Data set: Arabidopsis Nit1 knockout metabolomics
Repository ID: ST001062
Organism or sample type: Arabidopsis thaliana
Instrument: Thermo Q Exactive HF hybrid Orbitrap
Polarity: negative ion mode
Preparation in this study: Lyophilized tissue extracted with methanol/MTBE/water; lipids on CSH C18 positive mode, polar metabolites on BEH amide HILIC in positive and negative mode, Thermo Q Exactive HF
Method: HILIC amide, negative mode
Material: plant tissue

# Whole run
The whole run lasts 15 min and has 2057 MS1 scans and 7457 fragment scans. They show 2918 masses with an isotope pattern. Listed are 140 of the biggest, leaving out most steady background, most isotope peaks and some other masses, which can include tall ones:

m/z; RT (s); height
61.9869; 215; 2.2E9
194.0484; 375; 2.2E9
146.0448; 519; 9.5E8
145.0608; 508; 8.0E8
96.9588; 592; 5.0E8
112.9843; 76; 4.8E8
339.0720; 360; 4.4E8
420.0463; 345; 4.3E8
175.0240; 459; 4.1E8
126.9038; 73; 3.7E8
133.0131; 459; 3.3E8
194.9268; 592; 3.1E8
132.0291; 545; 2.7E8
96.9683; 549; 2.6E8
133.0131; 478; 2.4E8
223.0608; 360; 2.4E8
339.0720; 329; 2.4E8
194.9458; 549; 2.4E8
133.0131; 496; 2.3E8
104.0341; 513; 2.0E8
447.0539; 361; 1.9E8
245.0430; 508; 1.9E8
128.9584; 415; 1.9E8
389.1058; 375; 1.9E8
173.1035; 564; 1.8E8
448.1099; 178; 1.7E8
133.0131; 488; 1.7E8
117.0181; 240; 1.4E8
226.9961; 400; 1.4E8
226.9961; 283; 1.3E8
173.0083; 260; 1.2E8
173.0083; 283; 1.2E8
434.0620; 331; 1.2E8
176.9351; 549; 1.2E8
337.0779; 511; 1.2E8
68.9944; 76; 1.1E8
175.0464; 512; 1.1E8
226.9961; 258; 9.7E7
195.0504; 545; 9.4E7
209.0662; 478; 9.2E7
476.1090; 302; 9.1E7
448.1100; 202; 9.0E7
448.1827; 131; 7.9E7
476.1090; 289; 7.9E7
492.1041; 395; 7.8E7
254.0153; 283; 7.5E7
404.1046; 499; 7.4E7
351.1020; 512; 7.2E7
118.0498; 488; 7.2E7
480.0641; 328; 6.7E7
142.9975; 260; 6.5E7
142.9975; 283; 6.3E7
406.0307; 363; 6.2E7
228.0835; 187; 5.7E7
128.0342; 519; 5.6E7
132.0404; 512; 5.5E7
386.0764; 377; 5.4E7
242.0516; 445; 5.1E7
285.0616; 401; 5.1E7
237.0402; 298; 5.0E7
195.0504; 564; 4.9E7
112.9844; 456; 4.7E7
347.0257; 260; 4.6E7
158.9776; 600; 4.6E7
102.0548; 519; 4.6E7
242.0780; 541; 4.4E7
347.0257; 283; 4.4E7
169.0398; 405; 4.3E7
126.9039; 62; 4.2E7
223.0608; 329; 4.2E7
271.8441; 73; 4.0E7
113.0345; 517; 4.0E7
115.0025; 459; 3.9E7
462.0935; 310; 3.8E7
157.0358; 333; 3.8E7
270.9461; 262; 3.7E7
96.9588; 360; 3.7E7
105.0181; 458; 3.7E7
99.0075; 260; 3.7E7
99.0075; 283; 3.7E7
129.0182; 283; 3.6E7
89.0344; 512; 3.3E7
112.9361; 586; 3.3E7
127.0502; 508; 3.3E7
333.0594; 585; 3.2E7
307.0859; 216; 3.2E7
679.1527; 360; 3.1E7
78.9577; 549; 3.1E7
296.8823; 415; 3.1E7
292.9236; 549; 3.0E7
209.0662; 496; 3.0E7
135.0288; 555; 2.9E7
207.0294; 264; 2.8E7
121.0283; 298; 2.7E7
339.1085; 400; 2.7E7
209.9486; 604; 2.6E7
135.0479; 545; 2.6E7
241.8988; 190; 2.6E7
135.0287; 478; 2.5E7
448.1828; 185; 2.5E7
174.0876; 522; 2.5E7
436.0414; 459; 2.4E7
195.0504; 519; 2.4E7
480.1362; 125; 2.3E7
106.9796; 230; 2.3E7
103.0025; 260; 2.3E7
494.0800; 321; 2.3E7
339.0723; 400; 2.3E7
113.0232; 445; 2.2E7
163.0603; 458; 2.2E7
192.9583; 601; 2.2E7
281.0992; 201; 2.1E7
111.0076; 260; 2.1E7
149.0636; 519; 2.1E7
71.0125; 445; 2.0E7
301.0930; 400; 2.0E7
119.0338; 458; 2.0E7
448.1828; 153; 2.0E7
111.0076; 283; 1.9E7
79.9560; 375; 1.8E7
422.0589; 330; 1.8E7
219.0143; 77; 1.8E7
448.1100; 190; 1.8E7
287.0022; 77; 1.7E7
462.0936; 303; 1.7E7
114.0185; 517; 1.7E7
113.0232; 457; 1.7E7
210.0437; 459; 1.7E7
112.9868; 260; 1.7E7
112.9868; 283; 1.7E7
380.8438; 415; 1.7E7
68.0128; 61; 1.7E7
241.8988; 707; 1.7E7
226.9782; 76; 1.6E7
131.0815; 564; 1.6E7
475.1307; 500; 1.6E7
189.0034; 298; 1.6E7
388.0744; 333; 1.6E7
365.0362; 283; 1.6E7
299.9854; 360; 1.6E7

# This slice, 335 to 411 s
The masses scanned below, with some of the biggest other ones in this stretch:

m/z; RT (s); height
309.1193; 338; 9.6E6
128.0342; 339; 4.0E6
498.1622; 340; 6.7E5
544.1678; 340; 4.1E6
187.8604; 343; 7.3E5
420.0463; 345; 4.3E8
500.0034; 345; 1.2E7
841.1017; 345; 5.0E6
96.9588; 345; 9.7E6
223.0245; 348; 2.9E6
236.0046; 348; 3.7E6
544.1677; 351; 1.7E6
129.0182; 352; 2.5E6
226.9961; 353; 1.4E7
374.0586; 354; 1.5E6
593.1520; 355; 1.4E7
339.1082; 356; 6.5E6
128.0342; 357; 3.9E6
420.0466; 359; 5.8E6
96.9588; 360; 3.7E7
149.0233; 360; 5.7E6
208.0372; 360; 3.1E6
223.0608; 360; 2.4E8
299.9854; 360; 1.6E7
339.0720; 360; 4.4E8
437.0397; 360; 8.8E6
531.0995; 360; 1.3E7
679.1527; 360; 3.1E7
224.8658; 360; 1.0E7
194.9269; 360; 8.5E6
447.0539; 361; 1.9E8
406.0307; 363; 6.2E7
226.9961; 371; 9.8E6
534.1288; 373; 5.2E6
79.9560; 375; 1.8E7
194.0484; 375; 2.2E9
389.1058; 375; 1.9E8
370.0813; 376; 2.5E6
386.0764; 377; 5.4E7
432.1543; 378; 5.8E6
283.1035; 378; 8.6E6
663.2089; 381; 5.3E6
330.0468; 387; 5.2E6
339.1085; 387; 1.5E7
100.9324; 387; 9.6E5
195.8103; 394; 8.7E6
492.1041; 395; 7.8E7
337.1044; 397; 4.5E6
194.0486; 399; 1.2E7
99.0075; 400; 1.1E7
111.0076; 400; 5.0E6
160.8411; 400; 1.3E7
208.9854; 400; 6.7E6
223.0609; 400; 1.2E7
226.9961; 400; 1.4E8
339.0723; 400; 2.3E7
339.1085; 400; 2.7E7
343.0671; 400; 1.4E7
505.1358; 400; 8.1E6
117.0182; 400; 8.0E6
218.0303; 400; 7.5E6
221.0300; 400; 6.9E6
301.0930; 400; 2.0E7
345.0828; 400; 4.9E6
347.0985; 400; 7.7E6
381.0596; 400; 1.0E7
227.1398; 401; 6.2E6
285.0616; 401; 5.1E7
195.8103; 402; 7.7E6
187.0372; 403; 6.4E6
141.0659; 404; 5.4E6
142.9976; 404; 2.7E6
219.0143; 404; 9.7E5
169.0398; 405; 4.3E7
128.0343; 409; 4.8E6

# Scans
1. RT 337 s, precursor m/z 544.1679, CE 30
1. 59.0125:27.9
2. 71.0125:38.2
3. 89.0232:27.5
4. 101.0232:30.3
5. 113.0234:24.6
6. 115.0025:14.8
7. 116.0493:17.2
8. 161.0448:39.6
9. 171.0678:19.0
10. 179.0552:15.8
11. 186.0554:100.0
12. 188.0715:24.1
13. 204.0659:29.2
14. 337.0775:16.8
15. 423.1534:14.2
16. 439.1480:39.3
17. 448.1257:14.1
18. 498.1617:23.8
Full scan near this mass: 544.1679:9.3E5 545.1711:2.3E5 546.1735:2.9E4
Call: Best ion formula, uncertain: C23H30NO14-.
Fragment ions: m/z 337.0775 C15H15NO8-•; m/z 204.0659 C11H10NO3-; m/z 186.0554 C11H8NO2-; m/z 179.0552 C6H11O6-; m/z 171.0678 C11H9NO-•; m/z 161.0448 C6H9O5-; m/z 116.0493 C8H6N-; m/z 115.0025 C4H3O4-; m/z 113.0234 C5H5O3-; m/z 101.0232 C4H5O3-; m/z 89.0232 C3H5O3-; m/z 71.0125 C3H3O2-; m/z 59.0125 C2H3O2-

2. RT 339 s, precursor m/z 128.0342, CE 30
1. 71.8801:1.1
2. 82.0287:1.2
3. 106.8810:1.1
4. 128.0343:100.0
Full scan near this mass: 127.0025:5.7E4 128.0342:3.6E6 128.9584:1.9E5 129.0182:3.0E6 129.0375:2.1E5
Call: Best ion formula, uncertain: C5H6NO3-. This scan alone may not settle the call.

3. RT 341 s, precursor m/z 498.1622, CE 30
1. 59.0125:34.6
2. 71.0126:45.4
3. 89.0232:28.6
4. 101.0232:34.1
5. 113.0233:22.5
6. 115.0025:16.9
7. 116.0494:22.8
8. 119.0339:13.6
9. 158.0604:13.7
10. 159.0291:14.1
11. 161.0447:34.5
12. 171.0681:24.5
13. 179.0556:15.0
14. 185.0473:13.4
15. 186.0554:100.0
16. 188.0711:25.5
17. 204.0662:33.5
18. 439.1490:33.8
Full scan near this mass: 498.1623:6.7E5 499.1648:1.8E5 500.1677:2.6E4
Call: C22H28NO12-; most likely C22H29NO12 as [M-H]-. No structure assigned.
Chance of each structure for C22H29NO12 [M-H]-: COn1cc(CC2(O)C(=O)OC(C(CO)OC3OC(CO)C(O)C(O)C3O)C2O)c2ccccc21, p=14%; O=C1OC(C(OC2OC(CO)C(O)C(O)C2O)C(O)CO)C(O)C1(O)Cc1c[nH]c2ccccc12 (in silico), p=4%; not listed, p=82%
Fragment ions: m/z 204.0662 C11H10NO3-; m/z 188.0711 C11H10NO2-; m/z 186.0554 C11H8NO2-; m/z 185.0473 C11H7NO2-•; m/z 179.0556 C6H11O6-; m/z 171.0681 C11H9NO-•; m/z 161.0447 C6H9O5-; m/z 159.0291 C6H7O5-; m/z 158.0604 C10H8NO-; m/z 119.0339 C4H7O4-; m/z 116.0494 C8H6N-; m/z 115.0025 C4H3O4-; m/z 113.0233 C5H5O3-; m/z 101.0232 C4H5O3-; m/z 89.0232 C3H5O3-; m/z 71.0126 C3H3O2-; m/z 59.0125 C2H3O2-

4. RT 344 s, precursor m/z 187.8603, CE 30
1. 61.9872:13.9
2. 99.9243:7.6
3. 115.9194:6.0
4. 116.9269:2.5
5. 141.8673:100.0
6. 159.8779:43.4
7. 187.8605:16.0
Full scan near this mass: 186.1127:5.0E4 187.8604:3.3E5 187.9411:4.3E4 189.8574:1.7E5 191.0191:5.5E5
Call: Likely inorganic or metal-containing ion.

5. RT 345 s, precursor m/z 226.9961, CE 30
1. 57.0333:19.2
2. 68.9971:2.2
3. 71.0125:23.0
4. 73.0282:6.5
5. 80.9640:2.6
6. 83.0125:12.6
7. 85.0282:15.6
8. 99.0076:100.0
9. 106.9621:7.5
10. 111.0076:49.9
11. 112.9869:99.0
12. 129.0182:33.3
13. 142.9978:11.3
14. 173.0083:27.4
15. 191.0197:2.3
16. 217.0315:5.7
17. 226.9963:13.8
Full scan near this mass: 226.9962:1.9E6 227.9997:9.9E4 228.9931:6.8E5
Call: C6H8ClO7-; most likely C6H9ClO7 as [M-H]-. No structure assigned.
Chance of each structure: O=C1OC(C(O)CO)C2(O)OC12O as [M+Cl]-, p=8%; 5-[(1S)-1,2-dihydroxyethyl]-4-hydroperoxyoxolane-2,3-dione, O=C1OC(C(O)CO)C(OO)C1=O as [M+Cl]-, p=7%; 5-[(1S)-1,2-dihydroxyethyl]-3,3-dihydroxyoxolane-2,4-dione, O=C1OC(C(O)CO)C(=O)C1(O)O as [M+Cl]-, p=6%; O=C(O)C(O)C(O)C(Cl)C(O)C(=O)O as [M-H]- (in silico), p=4%; not listed, p=75%
Fragment ions: m/z 226.9963 precursor; m/z 173.0083 C6H5O6-; m/z 142.9978 C5H3O5-; m/z 129.0182 C5H5O4- (loss of CH3ClO3); m/z 112.9869 C4HO4-; m/z 111.0076 C5H3O3-; m/z 99.0076 C4H3O3-; m/z 85.0282 C4H5O2-; m/z 83.0125 C4H3O2-; m/z 73.0282 C3H5O2-; m/z 71.0125 C3H3O2-; m/z 57.0333 C3H5O-

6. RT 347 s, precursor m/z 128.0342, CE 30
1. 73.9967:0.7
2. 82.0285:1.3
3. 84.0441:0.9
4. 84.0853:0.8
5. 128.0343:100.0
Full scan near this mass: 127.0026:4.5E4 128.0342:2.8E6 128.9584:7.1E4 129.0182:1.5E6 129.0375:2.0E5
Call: Best ion formula, uncertain: C5H6NO3-. This scan alone may not settle the call.
Fragment ions: m/z 128.0343 precursor; m/z 84.0441 C4H6NO- (loss of CO2); m/z 82.0285 C4H4NO- (loss of CH2O2)

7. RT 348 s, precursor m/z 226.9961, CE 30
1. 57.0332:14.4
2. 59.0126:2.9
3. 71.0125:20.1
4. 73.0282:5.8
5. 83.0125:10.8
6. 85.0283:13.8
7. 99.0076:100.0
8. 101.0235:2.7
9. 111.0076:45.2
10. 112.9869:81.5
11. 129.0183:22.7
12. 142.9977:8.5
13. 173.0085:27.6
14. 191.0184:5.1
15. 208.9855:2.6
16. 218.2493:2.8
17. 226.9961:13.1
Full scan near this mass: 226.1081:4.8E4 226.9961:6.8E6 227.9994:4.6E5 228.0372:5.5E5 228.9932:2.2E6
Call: C6H8ClO7-; most likely C6H9ClO7 as [M-H]-. No structure assigned.
Chance of each structure: O=C1OC(C(O)CO)C2(O)OC12O as [M+Cl]-, p=8%; 5-[(1S)-1,2-dihydroxyethyl]-4-hydroperoxyoxolane-2,3-dione, O=C1OC(C(O)CO)C(OO)C1=O as [M+Cl]-, p=7%; 5-[(1S)-1,2-dihydroxyethyl]-3,3-dihydroxyoxolane-2,4-dione, O=C1OC(C(O)CO)C(=O)C1(O)O as [M+Cl]-, p=6%; O=C(O)C(O)C(O)C(Cl)C(O)C(=O)O as [M-H]- (in silico), p=4%; not listed, p=75%
Fragment ions: m/z 226.9961 precursor; m/z 191.0184 C6H7O7- (loss of HCl); m/z 173.0085 C6H5O6-; m/z 142.9977 C5H3O5-; m/z 129.0183 C5H5O4- (loss of CH3ClO3); m/z 112.9869 C4HO4-; m/z 111.0076 C5H3O3-; m/z 99.0076 C4H3O3-; m/z 85.0283 C4H5O2-; m/z 83.0125 C4H3O2-; m/z 73.0282 C3H5O2-; m/z 71.0125 C3H3O2-; m/z 57.0332 C3H5O-

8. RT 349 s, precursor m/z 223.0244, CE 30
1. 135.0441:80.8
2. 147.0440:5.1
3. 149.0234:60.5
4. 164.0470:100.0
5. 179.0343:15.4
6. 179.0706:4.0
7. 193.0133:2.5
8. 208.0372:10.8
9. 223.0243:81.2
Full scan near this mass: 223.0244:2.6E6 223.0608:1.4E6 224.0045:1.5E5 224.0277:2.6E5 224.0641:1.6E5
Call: C10H7O6-; most likely C10H8O6 as [M-H]-. No structure assigned.
Fragment ions: m/z 223.0243 precursor; m/z 179.0343 C9H7O4- (loss of CO2); m/z 149.0234 C8H5O3- (loss of C2H2O3); m/z 135.0441 C8H7O2- (loss of C2O4)

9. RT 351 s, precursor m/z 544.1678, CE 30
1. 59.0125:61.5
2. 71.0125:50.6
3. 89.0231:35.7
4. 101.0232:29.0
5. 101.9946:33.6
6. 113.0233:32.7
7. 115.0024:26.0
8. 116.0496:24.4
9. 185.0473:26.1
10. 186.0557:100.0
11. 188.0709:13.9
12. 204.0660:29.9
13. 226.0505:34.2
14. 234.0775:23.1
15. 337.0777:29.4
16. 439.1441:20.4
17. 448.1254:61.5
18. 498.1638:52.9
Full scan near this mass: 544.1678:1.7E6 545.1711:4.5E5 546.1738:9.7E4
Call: Best ion formula, uncertain: C23H30NO14-.
Fragment ions: m/z 337.0777 C15H15NO8-•; m/z 226.0505 C13H8NO3-; m/z 204.0660 C11H10NO3-; m/z 188.0709 C11H10NO2-; m/z 186.0557 C11H8NO2-; m/z 185.0473 C11H7NO2-•; m/z 116.0496 C8H6N-; m/z 115.0024 C4H3O4-; m/z 113.0233 C5H5O3-; m/z 101.0232 C4H5O3-; m/z 89.0231 C3H5O3-; m/z 71.0125 C3H3O2-; m/z 59.0125 C2H3O2-

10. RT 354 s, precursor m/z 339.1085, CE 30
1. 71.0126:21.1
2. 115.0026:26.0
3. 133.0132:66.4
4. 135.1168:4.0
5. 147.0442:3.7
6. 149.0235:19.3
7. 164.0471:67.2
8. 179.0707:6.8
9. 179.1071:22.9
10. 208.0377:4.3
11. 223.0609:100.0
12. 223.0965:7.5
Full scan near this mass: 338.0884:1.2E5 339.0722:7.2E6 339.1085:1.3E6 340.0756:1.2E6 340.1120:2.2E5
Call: C16H19O8-; most likely C16H20O8 as [M-H]-. No structure assigned. The spectrum may be mixed.
Fragment ions: m/z 223.0965 C12H15O4-; m/z 179.1071 C11H15O2-; m/z 179.0707 C10H11O3-; m/z 164.0471 C9H8O3-•; m/z 149.0235 C8H5O3-; m/z 133.0132 C4H5O5-; m/z 115.0026 C4H3O4-; m/z 71.0126 C3H3O2-

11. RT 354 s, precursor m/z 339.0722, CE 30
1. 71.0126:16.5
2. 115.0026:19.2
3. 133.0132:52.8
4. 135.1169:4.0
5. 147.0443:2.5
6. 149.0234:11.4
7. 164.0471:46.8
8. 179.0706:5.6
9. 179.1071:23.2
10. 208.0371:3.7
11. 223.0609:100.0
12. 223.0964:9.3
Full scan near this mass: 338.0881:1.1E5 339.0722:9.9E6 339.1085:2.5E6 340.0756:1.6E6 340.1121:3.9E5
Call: [M-H]- of C15H16O9, probably Sinapoyl malate, COc1cc(C=CC(=O)OC(CC(=O)O)C(=O)O)cc(OC)c1O.
Chance of each structure for C15H16O9 [M-H]-: Sinapoyl malate, COc1cc(C=CC(=O)OC(CC(=O)O)C(=O)O)cc(OC)c1O, p=86%; not listed, p=14%
Fragment ions: m/z 223.0964 C12H15O4-; m/z 179.0706 C10H11O3- (piece *C=Cc1cc(OC)c(O)c(OC)c1); m/z 164.0471 C9H8O3-•; m/z 149.0234 C8H5O3-; m/z 133.0132 C4H5O5- (piece *OC(CC(=O)O)C(=O)O); m/z 115.0026 C4H3O4- (piece *C(CC(=O)O)C(=O)O); m/z 71.0126 C3H3O2-

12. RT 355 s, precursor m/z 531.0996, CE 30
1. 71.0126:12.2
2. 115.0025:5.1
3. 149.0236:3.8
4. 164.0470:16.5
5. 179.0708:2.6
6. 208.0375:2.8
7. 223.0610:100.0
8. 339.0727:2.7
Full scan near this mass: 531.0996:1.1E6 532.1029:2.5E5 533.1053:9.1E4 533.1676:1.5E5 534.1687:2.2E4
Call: Small ions: 115.0025 C4H3O4-, 71.0126 C3H3O2-. Formula candidates: C22H27O11S2-, score 0.25. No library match.

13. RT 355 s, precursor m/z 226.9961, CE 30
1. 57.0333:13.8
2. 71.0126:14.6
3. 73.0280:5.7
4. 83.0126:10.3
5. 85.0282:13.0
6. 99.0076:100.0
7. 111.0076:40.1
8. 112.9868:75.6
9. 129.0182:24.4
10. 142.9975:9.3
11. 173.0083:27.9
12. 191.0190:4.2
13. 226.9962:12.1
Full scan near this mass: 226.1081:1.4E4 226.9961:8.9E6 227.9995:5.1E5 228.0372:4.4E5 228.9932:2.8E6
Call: C6H8ClO7-; most likely C6H9ClO7 as [M-H]-. No structure assigned.
Chance of each structure: O=C1OC(C(O)CO)C2(O)OC12O as [M+Cl]-, p=8%; 5-[(1S)-1,2-dihydroxyethyl]-4-hydroperoxyoxolane-2,3-dione, O=C1OC(C(O)CO)C(OO)C1=O as [M+Cl]-, p=7%; 5-[(1S)-1,2-dihydroxyethyl]-3,3-dihydroxyoxolane-2,4-dione, O=C1OC(C(O)CO)C(=O)C1(O)O as [M+Cl]-, p=6%; O=C(O)C(O)C(O)C(Cl)C(O)C(=O)O as [M-H]- (in silico), p=4%; not listed, p=75%
Fragment ions: m/z 226.9962 precursor; m/z 191.0190 C6H7O7- (loss of HCl); m/z 173.0083 C6H5O6-; m/z 142.9975 C5H3O5-; m/z 129.0182 C5H5O4- (loss of CH3ClO3); m/z 112.9868 C4HO4-; m/z 111.0076 C5H3O3-; m/z 99.0076 C4H3O3-; m/z 85.0282 C4H5O2-; m/z 83.0126 C4H3O2-; m/z 73.0280 C3H5O2-; m/z 71.0126 C3H3O2-; m/z 57.0333 C3H5O-

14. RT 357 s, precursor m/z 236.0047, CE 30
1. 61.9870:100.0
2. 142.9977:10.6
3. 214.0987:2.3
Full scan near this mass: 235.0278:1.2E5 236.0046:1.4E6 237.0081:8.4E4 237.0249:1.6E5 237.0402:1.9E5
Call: Formula candidates: C6H6NO9-, score 0.73; C7H10NO4S2-, score 0.27. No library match.

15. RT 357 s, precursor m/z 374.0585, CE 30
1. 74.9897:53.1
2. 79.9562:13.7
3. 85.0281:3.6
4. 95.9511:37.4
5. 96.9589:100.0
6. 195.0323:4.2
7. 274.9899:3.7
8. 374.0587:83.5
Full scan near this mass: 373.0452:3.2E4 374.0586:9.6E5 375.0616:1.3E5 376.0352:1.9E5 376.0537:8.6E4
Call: Formula candidates: C11H20NO9S2-, score 0.70. Under C11H20NO9S2-: assigned ions: 195.0323 C6H11O5S-, 96.9589 HO4S-, 74.9897 C2H3OS-. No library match.

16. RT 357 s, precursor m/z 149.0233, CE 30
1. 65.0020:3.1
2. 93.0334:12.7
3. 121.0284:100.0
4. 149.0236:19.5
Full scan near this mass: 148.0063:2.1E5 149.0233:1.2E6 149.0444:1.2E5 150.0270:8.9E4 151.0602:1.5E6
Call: Comes out with scan 11, which has this ion among its fragments, so it may be a piece broken off in the ion source. Without that clue: Best ion formula, uncertain: C8H5O3-.
Fragment ions: m/z 149.0236 precursor; m/z 121.0284 C7H5O2- (loss of CO); m/z 93.0334 C6H5O- (loss of C2O2)

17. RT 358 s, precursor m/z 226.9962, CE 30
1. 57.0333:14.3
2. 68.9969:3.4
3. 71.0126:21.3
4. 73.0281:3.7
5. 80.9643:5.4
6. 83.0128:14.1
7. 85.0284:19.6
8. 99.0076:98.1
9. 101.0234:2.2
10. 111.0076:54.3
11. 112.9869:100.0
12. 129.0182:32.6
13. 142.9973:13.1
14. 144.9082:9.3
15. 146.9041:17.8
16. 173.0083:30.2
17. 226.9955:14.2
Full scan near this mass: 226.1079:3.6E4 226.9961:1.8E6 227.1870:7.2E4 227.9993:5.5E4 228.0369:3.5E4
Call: C6H8ClO7-; most likely C6H9ClO7 as [M-H]-. No structure assigned.
Chance of each structure: O=C1OC(C(O)CO)C2(O)OC12O as [M+Cl]-, p=8%; 5-[(1S)-1,2-dihydroxyethyl]-4-hydroperoxyoxolane-2,3-dione, O=C1OC(C(O)CO)C(OO)C1=O as [M+Cl]-, p=7%; 5-[(1S)-1,2-dihydroxyethyl]-3,3-dihydroxyoxolane-2,4-dione, O=C1OC(C(O)CO)C(=O)C1(O)O as [M+Cl]-, p=6%; O=C(O)C(O)C(O)C(Cl)C(O)C(=O)O as [M-H]- (in silico), p=4%; not listed, p=75%
Fragment ions: m/z 226.9955 precursor; m/z 173.0083 C6H5O6-; m/z 142.9973 C5H3O5-; m/z 129.0182 C5H5O4- (loss of CH3ClO3); m/z 112.9869 C4HO4-; m/z 111.0076 C5H3O3-; m/z 99.0076 C4H3O3-; m/z 85.0284 C4H5O2-; m/z 83.0128 C4H3O2-; m/z 71.0126 C3H3O2-; m/z 57.0333 C3H5O-

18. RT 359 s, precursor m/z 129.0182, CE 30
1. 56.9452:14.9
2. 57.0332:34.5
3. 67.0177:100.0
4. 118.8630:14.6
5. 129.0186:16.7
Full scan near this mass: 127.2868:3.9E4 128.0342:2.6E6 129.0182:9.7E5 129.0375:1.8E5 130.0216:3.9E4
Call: Composition C5H5O4-; not identified further. This scan alone may not settle the call.
Fragment ions: m/z 129.0186 precursor; m/z 67.0177 C4H3O- (loss of CH2O3); m/z 57.0332 C3H5O- (loss of C2O3)

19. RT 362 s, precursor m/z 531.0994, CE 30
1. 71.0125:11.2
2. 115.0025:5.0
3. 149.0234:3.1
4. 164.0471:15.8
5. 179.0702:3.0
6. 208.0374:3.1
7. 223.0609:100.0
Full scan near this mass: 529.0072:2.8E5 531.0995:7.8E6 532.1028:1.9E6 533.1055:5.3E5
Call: Small ions: 71.0125 C3H3O2-. Formula candidates: C22H27O11S2-, score 0.26. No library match.

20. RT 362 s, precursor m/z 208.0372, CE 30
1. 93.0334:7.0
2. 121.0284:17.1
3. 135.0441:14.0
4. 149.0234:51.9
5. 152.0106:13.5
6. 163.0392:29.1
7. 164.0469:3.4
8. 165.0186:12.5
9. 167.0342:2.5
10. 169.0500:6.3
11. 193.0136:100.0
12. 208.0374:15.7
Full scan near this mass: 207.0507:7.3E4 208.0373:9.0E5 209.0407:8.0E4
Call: Formula candidates: C6H11NO5P-, score 0.25. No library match.

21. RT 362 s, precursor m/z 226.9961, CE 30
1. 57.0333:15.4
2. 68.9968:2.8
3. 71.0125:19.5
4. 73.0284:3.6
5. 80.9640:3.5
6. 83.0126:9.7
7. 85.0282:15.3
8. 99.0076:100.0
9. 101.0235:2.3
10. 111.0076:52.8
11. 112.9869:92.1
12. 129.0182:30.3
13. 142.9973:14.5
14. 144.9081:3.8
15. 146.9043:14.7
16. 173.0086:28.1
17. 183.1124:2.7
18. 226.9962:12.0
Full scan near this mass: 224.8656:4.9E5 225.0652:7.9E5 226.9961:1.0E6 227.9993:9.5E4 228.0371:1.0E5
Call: C6H8ClO7-; most likely C6H9ClO7 as [M-H]-. No structure assigned.
Chance of each structure: O=C1OC(C(O)CO)C2(O)OC12O as [M+Cl]-, p=8%; 5-[(1S)-1,2-dihydroxyethyl]-4-hydroperoxyoxolane-2,3-dione, O=C1OC(C(O)CO)C(OO)C1=O as [M+Cl]-, p=7%; 5-[(1S)-1,2-dihydroxyethyl]-3,3-dihydroxyoxolane-2,4-dione, O=C1OC(C(O)CO)C(=O)C1(O)O as [M+Cl]-, p=6%; O=C(O)C(O)C(O)C(Cl)C(O)C(=O)O as [M-H]- (in silico), p=4%; not listed, p=75%
Fragment ions: m/z 226.9962 precursor; m/z 173.0086 C6H5O6-; m/z 142.9973 C5H3O5-; m/z 129.0182 C5H5O4- (loss of CH3ClO3); m/z 112.9869 C4HO4-; m/z 111.0076 C5H3O3-; m/z 99.0076 C4H3O3-; m/z 85.0282 C4H5O2-; m/z 83.0126 C4H3O2-; m/z 71.0125 C3H3O2-; m/z 57.0333 C3H5O-

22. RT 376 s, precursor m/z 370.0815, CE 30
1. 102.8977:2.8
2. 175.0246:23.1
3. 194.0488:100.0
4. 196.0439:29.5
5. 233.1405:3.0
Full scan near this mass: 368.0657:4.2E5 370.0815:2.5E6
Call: Mass differences fit C6H8O6 to 194.0488. Formula candidates: C12H20NO10S-, score 0.17; C16H20NO5S2-, score 0.12. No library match.

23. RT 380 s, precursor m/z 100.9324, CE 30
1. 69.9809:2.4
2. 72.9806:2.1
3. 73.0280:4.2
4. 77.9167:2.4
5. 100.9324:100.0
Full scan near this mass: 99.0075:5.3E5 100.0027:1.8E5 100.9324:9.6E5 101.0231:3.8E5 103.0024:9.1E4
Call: Likely inorganic or metal-containing ion.

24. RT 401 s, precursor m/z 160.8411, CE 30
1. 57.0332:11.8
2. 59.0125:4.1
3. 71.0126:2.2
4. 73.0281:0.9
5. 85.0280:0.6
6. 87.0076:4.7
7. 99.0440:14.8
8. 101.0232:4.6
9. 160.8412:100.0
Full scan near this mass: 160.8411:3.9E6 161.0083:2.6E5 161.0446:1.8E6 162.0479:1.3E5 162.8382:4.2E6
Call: No formula scored well. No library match.

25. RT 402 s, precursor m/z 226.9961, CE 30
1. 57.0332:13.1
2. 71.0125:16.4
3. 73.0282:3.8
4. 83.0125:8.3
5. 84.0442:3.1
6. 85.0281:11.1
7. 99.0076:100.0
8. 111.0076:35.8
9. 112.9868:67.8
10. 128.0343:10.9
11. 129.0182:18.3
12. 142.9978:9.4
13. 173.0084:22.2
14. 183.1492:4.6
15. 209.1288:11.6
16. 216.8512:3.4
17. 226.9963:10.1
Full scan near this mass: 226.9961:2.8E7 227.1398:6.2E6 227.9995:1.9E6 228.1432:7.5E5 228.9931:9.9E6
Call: C6H8ClO7-; most likely C6H9ClO7 as [M-H]-. No structure assigned.
Chance of each structure: O=C1OC(C(O)CO)C2(O)OC12O as [M+Cl]-, p=8%; 5-[(1S)-1,2-dihydroxyethyl]-4-hydroperoxyoxolane-2,3-dione, O=C1OC(C(O)CO)C(OO)C1=O as [M+Cl]-, p=7%; 5-[(1S)-1,2-dihydroxyethyl]-3,3-dihydroxyoxolane-2,4-dione, O=C1OC(C(O)CO)C(=O)C1(O)O as [M+Cl]-, p=6%; O=C(O)C(O)C(O)C(Cl)C(O)C(=O)O as [M-H]- (in silico), p=4%; not listed, p=75%
Fragment ions: m/z 226.9963 precursor; m/z 173.0084 C6H5O6-; m/z 142.9978 C5H3O5-; m/z 129.0182 C5H5O4- (loss of CH3ClO3); m/z 112.9868 C4HO4-; m/z 111.0076 C5H3O3-; m/z 99.0076 C4H3O3-; m/z 85.0281 C4H5O2-; m/z 83.0125 C4H3O2-; m/z 71.0125 C3H3O2-; m/z 57.0332 C3H5O-

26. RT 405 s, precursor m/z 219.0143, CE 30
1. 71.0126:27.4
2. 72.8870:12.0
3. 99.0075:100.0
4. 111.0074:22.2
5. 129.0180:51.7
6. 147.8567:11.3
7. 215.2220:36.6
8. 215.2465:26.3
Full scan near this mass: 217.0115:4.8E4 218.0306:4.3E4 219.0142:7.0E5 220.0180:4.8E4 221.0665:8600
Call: Best ion formula, uncertain: C7H7O8-.
Fragment ions: m/z 129.0180 C5H5O4- (loss of C2H2O4); m/z 111.0074 C5H3O3-; m/z 99.0075 C4H3O3-; m/z 71.0126 C3H3O2-

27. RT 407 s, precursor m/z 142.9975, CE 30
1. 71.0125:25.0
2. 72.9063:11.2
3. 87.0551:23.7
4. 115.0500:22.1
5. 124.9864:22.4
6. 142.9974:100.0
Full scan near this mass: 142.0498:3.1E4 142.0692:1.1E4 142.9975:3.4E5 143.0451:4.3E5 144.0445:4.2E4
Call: Best ion formula, uncertain: C5H3O5-. The spectrum may be mixed.

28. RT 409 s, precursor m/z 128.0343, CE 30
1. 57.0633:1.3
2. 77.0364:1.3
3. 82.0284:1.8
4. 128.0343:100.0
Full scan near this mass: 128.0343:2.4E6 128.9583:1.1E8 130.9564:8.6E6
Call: Composition C5H6NO3-; not identified further. This scan alone may not settle the call.

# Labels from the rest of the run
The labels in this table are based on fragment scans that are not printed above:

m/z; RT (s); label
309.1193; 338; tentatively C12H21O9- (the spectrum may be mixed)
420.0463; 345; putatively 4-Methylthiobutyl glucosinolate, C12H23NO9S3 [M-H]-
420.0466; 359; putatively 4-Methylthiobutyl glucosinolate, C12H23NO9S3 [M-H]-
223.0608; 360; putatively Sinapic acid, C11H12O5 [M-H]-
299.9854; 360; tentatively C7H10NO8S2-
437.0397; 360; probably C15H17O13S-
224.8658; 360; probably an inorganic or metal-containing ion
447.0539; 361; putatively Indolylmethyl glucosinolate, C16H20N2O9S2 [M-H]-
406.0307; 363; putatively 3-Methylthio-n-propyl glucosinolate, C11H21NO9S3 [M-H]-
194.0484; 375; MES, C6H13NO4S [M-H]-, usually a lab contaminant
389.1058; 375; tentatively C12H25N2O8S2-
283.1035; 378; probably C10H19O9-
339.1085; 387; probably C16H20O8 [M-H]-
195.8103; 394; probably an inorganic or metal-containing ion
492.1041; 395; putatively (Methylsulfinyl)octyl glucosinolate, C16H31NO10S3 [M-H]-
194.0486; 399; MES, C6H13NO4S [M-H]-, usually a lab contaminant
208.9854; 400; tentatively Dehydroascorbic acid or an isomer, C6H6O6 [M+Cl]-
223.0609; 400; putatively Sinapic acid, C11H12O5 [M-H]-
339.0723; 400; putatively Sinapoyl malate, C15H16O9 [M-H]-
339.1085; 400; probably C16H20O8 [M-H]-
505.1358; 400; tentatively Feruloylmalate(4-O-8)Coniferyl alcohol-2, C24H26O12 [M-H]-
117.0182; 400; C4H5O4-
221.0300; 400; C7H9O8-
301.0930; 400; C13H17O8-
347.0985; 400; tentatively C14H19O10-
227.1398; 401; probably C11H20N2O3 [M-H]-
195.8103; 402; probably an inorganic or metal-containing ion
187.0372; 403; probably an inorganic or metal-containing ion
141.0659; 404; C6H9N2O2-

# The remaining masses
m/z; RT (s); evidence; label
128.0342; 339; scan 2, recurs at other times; tentatively C5H6NO3- (perhaps background, or a peak's tail)
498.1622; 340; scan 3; probably C22H29NO12 [M-H]-
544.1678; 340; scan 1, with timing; probably [M+HCOO]- of the molecule that gives 498.1622 (C22H29NO12)
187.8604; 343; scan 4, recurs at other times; probably an inorganic or metal-containing ion (perhaps background, or a peak's tail)
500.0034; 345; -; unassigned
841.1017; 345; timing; probably [2M-H]- of the molecule that gives 420.0463 (putatively 4-Methylthiobutyl glucosinolate)
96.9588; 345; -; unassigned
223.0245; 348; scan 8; probably C10H8O6 [M-H]-
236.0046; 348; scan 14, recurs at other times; unassigned (perhaps background, or a peak's tail)
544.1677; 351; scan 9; tentatively C23H30NO14-
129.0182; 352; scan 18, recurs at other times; probably C5H5O4- (perhaps background, or a peak's tail)
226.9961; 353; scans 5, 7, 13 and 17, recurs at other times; probably C6H9ClO7 [M-H]- (perhaps background, or a peak's tail)
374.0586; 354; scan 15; unassigned
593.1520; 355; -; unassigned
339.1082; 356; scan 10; probably C16H20O8 [M-H]- (the spectrum may be mixed)
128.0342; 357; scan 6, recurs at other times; tentatively C5H6NO3- (perhaps background, or a peak's tail)
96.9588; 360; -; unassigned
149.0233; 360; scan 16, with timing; C8H5O3-, probably an in-source fragment of the molecule that gives 339.0720 (likely Sinapoyl malate)
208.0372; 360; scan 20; unassigned
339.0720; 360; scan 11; likely Sinapoyl malate, C15H16O9 [M-H]-
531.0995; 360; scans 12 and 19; unassigned
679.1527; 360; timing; probably [2M-H]- of the molecule that gives 339.0720 (likely Sinapoyl malate)
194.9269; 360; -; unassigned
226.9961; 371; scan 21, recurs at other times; probably C6H9ClO7 [M-H]- (perhaps background, or a peak's tail)
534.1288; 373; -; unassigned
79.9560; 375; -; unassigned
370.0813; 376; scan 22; unassigned
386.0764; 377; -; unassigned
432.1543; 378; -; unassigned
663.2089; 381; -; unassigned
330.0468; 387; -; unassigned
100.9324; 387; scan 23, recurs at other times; probably an inorganic or metal-containing ion (perhaps background, or a peak's tail)
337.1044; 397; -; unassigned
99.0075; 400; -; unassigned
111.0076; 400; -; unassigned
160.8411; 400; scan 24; unassigned
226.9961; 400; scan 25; probably C6H9ClO7 [M-H]-
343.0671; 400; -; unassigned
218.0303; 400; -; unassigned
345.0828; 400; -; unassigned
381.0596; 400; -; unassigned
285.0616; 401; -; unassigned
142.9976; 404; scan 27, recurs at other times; tentatively C5H3O5- (the spectrum may be mixed) (perhaps background, or a peak's tail)
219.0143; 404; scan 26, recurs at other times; tentatively C7H7O8- (perhaps background, or a peak's tail)
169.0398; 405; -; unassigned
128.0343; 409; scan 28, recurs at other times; probably C5H6NO3- (perhaps background, or a peak's tail)

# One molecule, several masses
- At 340 s, 2 masses probably come from one molecule, C22H29NO12: 498.1622 [M-H]- and 544.1678 [M+HCOO]-.
- At 345 s, 2 masses probably come from one molecule, putatively 4-Methylthiobutyl glucosinolate (C12H23NO9S3): 420.0463 [M-H]- and 841.1017 [2M-H]-.
- At 360 s, 3 masses probably come from one molecule, likely Sinapoyl malate (C15H16O9): 339.0720 [M-H]-, 679.1527 [2M-H]- and 149.0233 fragment.